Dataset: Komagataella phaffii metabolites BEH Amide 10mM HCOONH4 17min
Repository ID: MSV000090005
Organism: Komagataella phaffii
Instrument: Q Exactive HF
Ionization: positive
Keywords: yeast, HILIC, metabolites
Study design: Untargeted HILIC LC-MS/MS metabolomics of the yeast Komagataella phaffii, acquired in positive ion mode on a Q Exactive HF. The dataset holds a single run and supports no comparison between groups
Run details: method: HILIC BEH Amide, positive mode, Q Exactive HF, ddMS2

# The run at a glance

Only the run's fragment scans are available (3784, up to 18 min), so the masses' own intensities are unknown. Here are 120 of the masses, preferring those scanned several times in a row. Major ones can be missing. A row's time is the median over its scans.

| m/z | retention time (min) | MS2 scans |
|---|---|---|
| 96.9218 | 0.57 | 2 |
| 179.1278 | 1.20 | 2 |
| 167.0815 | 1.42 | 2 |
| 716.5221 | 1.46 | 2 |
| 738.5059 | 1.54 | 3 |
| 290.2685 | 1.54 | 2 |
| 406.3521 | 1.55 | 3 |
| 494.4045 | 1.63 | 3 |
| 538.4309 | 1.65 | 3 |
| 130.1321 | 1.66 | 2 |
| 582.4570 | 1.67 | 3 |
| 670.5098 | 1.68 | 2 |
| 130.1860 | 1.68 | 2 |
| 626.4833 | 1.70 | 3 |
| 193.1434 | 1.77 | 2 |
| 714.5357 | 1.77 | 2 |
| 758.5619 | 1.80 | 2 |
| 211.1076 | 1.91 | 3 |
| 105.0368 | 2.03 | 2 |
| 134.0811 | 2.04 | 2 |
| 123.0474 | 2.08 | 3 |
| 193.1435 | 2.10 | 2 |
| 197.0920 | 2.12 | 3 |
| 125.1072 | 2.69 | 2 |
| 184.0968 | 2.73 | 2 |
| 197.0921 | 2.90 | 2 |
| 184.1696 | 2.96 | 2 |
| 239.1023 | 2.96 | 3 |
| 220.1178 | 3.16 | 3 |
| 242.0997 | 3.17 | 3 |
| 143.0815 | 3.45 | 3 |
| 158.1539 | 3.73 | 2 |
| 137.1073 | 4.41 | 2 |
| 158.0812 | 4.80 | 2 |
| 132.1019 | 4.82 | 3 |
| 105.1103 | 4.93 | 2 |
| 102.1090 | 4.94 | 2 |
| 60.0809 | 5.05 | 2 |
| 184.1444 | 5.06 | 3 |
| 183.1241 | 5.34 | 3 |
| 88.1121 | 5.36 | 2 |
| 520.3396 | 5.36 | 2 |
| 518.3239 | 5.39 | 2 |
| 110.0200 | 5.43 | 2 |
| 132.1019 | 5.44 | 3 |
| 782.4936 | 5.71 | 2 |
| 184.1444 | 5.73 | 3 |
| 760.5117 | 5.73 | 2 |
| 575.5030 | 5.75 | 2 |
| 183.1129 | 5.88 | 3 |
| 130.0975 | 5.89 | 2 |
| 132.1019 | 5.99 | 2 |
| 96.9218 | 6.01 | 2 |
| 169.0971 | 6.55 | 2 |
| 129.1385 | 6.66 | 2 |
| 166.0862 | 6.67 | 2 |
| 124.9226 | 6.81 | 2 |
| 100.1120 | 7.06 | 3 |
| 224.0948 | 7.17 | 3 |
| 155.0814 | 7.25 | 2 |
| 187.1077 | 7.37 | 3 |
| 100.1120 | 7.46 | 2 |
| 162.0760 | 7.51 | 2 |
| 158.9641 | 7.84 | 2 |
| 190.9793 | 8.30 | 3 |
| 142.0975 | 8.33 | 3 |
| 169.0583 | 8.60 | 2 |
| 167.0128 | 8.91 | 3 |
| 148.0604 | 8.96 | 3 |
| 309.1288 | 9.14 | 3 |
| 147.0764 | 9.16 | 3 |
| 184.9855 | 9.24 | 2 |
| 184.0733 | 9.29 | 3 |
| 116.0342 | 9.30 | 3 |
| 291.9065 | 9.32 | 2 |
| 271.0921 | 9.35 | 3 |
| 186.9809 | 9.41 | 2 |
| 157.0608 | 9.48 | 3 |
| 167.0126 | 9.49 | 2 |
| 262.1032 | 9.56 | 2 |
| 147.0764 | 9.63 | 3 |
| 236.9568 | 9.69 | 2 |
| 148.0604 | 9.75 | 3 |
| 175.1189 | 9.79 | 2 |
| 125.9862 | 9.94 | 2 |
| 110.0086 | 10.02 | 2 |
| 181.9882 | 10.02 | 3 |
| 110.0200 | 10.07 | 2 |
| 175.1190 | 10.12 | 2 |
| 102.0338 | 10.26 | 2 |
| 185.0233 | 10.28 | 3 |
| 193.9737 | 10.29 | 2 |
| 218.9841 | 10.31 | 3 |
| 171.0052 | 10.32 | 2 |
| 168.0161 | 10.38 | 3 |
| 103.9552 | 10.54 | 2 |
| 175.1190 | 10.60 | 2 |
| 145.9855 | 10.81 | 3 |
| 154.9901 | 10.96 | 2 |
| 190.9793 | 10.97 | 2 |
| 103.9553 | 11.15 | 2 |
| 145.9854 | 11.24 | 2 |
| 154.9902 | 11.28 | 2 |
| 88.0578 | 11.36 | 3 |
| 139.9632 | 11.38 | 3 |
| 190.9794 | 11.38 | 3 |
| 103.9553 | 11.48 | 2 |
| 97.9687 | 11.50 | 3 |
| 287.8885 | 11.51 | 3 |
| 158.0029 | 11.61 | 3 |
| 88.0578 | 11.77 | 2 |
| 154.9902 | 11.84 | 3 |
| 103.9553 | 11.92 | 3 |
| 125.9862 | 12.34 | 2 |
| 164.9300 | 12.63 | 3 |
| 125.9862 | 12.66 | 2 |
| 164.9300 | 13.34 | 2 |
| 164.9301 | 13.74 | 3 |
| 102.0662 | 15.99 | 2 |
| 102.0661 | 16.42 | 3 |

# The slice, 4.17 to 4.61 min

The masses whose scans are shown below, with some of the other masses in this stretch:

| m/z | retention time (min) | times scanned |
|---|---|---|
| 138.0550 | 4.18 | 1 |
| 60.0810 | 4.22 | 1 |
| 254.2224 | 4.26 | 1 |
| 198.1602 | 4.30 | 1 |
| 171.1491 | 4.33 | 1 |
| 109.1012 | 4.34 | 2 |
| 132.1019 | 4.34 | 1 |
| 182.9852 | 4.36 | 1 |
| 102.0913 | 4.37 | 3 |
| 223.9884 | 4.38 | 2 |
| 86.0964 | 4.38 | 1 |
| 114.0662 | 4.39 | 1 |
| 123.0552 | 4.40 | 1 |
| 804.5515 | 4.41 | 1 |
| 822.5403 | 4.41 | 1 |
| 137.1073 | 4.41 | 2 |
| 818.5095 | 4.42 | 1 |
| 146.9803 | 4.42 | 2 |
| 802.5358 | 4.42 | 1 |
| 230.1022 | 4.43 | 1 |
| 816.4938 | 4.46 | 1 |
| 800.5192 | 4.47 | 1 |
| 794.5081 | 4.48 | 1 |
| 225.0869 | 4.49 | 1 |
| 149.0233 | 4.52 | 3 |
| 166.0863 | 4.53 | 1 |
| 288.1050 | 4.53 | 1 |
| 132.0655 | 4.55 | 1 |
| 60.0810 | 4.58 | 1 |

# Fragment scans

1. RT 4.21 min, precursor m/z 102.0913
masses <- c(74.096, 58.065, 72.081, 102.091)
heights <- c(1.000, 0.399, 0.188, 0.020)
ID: Ion formula C5H12NO+; adduct and structure open.
Peak formulas, by exact mass: 58.065 = C3H8N+ (loss of C2H4O) | 72.081 = C4H10N+ (loss of CH2O) | 74.096 = C4H12N+ (loss of CO) | 102.091 = C5H12NO+ (precursor)

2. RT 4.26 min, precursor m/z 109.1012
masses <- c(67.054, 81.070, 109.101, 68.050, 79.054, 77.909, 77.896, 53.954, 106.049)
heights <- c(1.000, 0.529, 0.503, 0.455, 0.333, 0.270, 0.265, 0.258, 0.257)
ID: Ion formula C8H13+; adduct and structure open. A better scan would help confirm this.
Peak formulas, by exact mass: 67.054 = C5H7+ (loss of C3H6) | 79.054 = C6H7+ (loss of C2H6) | 81.070 = C6H9+ (loss of C2H4) | 109.101 = C8H13+ (precursor)

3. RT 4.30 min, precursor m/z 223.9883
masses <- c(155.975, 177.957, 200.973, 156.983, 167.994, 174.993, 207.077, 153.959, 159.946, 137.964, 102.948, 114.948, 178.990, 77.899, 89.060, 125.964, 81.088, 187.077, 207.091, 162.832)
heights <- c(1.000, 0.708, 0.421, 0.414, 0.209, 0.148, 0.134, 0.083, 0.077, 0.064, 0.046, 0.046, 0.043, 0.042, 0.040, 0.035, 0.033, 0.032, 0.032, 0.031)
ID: Likely inorganic or metal-containing ion.

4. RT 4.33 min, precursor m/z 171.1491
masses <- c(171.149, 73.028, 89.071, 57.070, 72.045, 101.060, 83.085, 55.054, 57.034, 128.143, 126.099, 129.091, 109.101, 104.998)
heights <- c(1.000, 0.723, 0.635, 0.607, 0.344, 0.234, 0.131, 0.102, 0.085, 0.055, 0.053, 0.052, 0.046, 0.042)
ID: Likely formula C9H18N2O ([M+H]+, ion C9H19N2O+).
Possible structures for C9H18N2O [M+H]+ (probability): 3-Cyclohexyl-1,1-dimethylurea, CN(C)C(=O)NC1CCCCC1 14% | not listed 86%
Peak formulas, by exact mass: 55.054 = C4H7+ | 57.034 = C3H5O+ | 57.070 = C4H9+ | 72.045 = C3H6NO+ (loss of C6H13N) | 83.085 = C6H11+ (loss of C3H8N2O) | 89.071 = C3H9N2O+ (loss of C6H10) | 109.101 = C8H13+ (loss of CH6N2O) | 128.143 = C8H18N+ (loss of HNCO) | 171.149 = C9H19N2O+ (precursor)

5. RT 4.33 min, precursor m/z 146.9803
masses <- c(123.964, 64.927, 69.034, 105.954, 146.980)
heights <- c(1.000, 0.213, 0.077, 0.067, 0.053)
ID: Likely inorganic or metal-containing ion.

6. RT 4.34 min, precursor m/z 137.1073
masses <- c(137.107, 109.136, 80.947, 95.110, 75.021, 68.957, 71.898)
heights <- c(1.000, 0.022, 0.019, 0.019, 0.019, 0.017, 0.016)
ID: Likely formula C8H12N2 ([M+H]+, ion C8H13N2+).

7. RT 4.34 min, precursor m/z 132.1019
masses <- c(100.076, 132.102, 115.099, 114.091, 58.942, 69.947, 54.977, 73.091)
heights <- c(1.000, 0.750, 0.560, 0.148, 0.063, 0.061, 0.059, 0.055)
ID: Likely formula C6H13NO2 ([M+H]+, ion C6H14NO2+).
Possible structures for C6H13NO2 [M+H]+ (probability): 4-ethyl-4-oxidomorpholin-4-ium, CC[N+]1([O-])CCOCC1 19% | 1-nitrohexane, CCCCCC[N+](=O)[O-] 4% | not listed 77%
Peak formulas, by exact mass: 100.076 = C5H10NO+ (loss of CH4O) | 114.091 = C6H12NO+ (loss of H2O) | 132.102 = C6H14NO2+ (precursor)

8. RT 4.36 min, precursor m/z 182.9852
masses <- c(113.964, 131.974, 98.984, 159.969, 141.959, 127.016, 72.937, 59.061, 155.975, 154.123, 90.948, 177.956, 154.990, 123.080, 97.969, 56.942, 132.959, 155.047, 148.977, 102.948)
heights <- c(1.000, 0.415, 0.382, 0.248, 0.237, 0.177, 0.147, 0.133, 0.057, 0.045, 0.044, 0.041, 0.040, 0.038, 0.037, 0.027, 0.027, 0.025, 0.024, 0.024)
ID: Likely inorganic or metal-containing ion.

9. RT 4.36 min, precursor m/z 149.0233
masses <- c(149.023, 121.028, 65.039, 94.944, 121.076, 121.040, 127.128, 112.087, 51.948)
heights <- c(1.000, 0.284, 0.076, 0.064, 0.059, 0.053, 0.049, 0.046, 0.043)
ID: Ion formula C8H5O3+; adduct and structure open.
Peak formulas, by exact mass: 65.039 = C5H5+ (loss of C3O3) | 121.028 = C7H5O2+ (loss of CO) | 149.023 = C8H5O3+ (precursor)

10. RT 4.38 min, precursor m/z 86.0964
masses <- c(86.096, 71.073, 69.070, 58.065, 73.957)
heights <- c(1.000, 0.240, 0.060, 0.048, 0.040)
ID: Likely formula C5H11N ([M+H]+, ion C5H12N+). Likely class: Organonitrogen compounds.
Possible structures (probability): n,n,n-trimethylethenaminium, C=C[N+](C)(C)C as [M]+ 9% | 2-ethyl-1-methylaziridine, CCC1CN1C as [M+H]+ 7% | 1,2,3-trimethylaziridine, CC1C(C)N1C as [M+H]+ (in silico) 3% | not listed 81%
Peak formulas, by exact mass: 58.065 = C3H8N+ (loss of C2H4) | 69.070 = C5H9+ (loss of NH3) | 86.096 = C5H12N+ (precursor)

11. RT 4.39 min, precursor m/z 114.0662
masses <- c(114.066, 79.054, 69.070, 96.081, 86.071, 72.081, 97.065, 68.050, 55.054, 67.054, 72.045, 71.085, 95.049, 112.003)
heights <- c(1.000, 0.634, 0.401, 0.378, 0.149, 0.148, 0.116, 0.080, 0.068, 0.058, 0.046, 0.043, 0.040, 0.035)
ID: Ion formula C4H8N3O+; adduct and structure open.

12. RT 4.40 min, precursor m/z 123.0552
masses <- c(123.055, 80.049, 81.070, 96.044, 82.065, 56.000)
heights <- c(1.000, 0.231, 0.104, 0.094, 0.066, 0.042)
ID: [M+H]+ of C6H6N2O; a weak lead is Isonicotinamide, NC(=O)c1ccncc1 or something close to it.
Peak formulas, by exact mass: 80.049 = C5H6N+ (loss of HNCO) | 96.044 = C5H6NO+ (loss of HCN) | 123.055 = C6H7N2O+ (precursor)

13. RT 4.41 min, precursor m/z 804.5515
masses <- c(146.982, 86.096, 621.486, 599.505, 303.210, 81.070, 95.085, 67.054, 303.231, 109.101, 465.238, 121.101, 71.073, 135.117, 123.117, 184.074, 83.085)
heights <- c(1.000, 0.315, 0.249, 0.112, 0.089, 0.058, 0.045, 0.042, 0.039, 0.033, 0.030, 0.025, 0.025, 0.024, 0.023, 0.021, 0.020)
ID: Tentatively the lipid PC 36:4 (C44H80NO8P, [M+Na]+).
Peak formulas, by exact mass: 67.054 = C5H7+ | 81.070 = C6H9+ | 86.096 = C5H12N+ | 95.085 = C7H11+ | 146.982 = C2H5NaO4P+ | 599.505 = C39H67O4+

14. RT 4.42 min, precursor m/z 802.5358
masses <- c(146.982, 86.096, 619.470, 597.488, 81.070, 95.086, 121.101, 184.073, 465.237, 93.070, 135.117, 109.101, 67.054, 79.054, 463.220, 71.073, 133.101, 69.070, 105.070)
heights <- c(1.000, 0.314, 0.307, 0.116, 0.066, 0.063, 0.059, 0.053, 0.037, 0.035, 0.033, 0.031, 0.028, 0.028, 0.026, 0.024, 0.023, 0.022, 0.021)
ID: [M+Na]+ of PC 36:5, C44H78NO8P.
Peak formulas, by exact mass: 81.070 = C6H9+ | 86.096 = C5H12N+ | 95.086 = C7H11+ | 121.101 = C9H13+ | 146.982 = C2H5NaO4P+ | 597.488 = C39H65O4+

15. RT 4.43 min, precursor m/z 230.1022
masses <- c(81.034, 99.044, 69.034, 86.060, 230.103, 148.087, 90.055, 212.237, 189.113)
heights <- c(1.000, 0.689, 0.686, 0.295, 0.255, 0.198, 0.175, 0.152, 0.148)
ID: Best ion formula, uncertain: C10H16NO5+.
Possible structures for C10H15NO5 [M+H]+ (probability): CCOC(=O)NC1C2CC(=O)C(O2)C1OC 27% | not listed 73%
Peak formulas, by exact mass: 69.034 = C4H5O+ | 81.034 = C5H5O+ | 86.060 = C4H8NO+ | 90.055 = C3H8NO2+ | 99.044 = C5H7O2+ | 230.103 = C10H16NO5+ (precursor)

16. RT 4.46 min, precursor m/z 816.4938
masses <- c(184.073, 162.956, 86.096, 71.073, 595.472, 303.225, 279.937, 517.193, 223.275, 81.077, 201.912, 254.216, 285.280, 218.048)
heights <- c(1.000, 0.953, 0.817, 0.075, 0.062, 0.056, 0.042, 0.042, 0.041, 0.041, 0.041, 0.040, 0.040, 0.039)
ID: Best ion formula, uncertain: C42H77KNNaO8P+. This ion alone may not settle the call.
Peak formulas, by exact mass: 86.096 = C5H12N+

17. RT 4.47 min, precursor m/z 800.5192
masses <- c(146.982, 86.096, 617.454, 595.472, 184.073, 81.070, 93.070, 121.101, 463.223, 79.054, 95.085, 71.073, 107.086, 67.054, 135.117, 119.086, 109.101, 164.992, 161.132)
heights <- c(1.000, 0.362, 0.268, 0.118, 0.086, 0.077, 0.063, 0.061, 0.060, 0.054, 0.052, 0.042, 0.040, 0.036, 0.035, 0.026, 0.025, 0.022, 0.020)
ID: Likely formula C44H76NO8P ([M+Na]+, ion C44H76NNaO8P+).
Peak formulas, by exact mass: 79.054 = C6H7+ | 81.070 = C6H9+ | 86.096 = C5H12N+ | 93.070 = C7H9+ | 95.085 = C7H11+ | 107.086 = C8H11+ | 121.101 = C9H13+ | 146.982 = C2H5NaO4P+ | 463.223 = C23H37NaO6P+ | 595.472 = C39H63O4+

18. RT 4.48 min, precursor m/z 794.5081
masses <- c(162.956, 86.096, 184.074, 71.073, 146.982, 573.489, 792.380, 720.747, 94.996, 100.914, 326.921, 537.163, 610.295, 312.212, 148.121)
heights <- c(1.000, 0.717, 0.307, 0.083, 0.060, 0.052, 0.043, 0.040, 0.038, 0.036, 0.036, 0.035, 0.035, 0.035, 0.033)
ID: Likely the lipid PC 34:3 (C42H78NO8P, [M+K]+).
Peak formulas, by exact mass: 86.096 = C5H12N+ | 162.956 = C2H5KO4P+ | 573.489 = C37H65O4+

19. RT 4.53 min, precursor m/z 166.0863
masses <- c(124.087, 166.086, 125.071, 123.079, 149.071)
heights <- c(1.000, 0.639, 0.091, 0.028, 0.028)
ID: Best ion formula, uncertain: C9H12NO2+. This spectrum alone may not be enough to confirm it.

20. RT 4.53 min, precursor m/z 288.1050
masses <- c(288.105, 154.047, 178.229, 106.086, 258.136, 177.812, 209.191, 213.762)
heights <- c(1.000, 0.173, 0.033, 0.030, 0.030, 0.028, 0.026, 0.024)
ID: By mass alone: 106.086 C4H12NO2+. Ranked ion formulas (unconfirmed): C10H19NNaO7+ 0.08.

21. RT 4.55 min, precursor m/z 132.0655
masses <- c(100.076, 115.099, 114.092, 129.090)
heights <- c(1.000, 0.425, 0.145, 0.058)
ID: Ion formula C5H10NO3+; adduct and structure open.

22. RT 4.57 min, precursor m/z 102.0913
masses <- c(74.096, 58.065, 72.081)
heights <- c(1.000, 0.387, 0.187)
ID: Ion formula C5H12NO+; adduct and structure open.
Peak formulas, by exact mass: 58.065 = C3H8N+ (loss of C2H4O) | 72.081 = C4H10N+ (loss of CH2O) | 74.096 = C4H12N+ (loss of CO)

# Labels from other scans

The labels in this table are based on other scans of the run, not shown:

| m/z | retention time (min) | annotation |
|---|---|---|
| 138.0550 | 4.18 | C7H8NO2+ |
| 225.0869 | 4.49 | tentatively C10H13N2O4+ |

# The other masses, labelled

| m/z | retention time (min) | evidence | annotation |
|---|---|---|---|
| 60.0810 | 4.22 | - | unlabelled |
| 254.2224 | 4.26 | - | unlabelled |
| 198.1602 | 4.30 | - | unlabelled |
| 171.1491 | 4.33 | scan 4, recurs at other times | probably C9H18N2O [M+H]+ (perhaps background, or a peak's tail) |
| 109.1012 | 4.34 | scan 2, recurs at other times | probably C8H13+ (perhaps background, or a peak's tail) |
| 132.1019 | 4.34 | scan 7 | probably C6H13NO2 [M+H]+ |
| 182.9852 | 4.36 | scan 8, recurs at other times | probably an inorganic or metal-containing ion (perhaps background, or a peak's tail) |
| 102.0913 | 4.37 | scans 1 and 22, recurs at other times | C5H12NO+ (perhaps background, or a peak's tail) |
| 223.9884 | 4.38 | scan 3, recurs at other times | probably an inorganic or metal-containing ion (perhaps background, or a peak's tail) |
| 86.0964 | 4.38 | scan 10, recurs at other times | probably C5H11N [M+H]+ (perhaps background, or a peak's tail) |
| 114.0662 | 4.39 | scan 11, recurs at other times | probably C4H8N3O+ (perhaps background, or a peak's tail) |
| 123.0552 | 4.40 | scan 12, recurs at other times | tentatively Isonicotinamide or an isomer, C6H6N2O [M+H]+ (perhaps background, or a peak's tail) |
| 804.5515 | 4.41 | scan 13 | tentatively PC 36:4, C44H80NO8P [M+Na]+ |
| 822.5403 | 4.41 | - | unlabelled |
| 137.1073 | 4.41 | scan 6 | probably C8H12N2 [M+H]+ |
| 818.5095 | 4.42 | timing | probably [M+K]+ of the molecule that gives 802.5358 (PC 36:5) |
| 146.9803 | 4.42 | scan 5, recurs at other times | probably an inorganic or metal-containing ion (perhaps background, or a peak's tail) |
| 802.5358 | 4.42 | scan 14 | PC 36:5, C44H78NO8P [M+Na]+ |
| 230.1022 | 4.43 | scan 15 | tentatively C10H16NO5+ |
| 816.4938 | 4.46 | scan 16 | tentatively C42H77KNNaO8P+ |
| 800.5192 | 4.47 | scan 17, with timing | probably C44H76NO8P [M+Na]+, though it may just be [M+2Na-H]+ of the molecule that gives 794.5081 (likely PC 34:3) |
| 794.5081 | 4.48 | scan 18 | likely PC 34:3, C42H78NO8P [M+K]+ |
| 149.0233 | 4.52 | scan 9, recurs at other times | C8H5O3+ (perhaps background, or a peak's tail) |
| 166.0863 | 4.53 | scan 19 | tentatively C9H12NO2+ |
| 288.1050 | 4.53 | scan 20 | unlabelled |
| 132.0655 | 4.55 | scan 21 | probably C5H10NO3+ |
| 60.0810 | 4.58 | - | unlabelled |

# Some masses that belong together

- At 4.42 min, 2 masses probably come from one molecule, PC 36:5 (C44H78NO8P): 802.5358 [M+Na]+ and 818.5095 [M+K]+.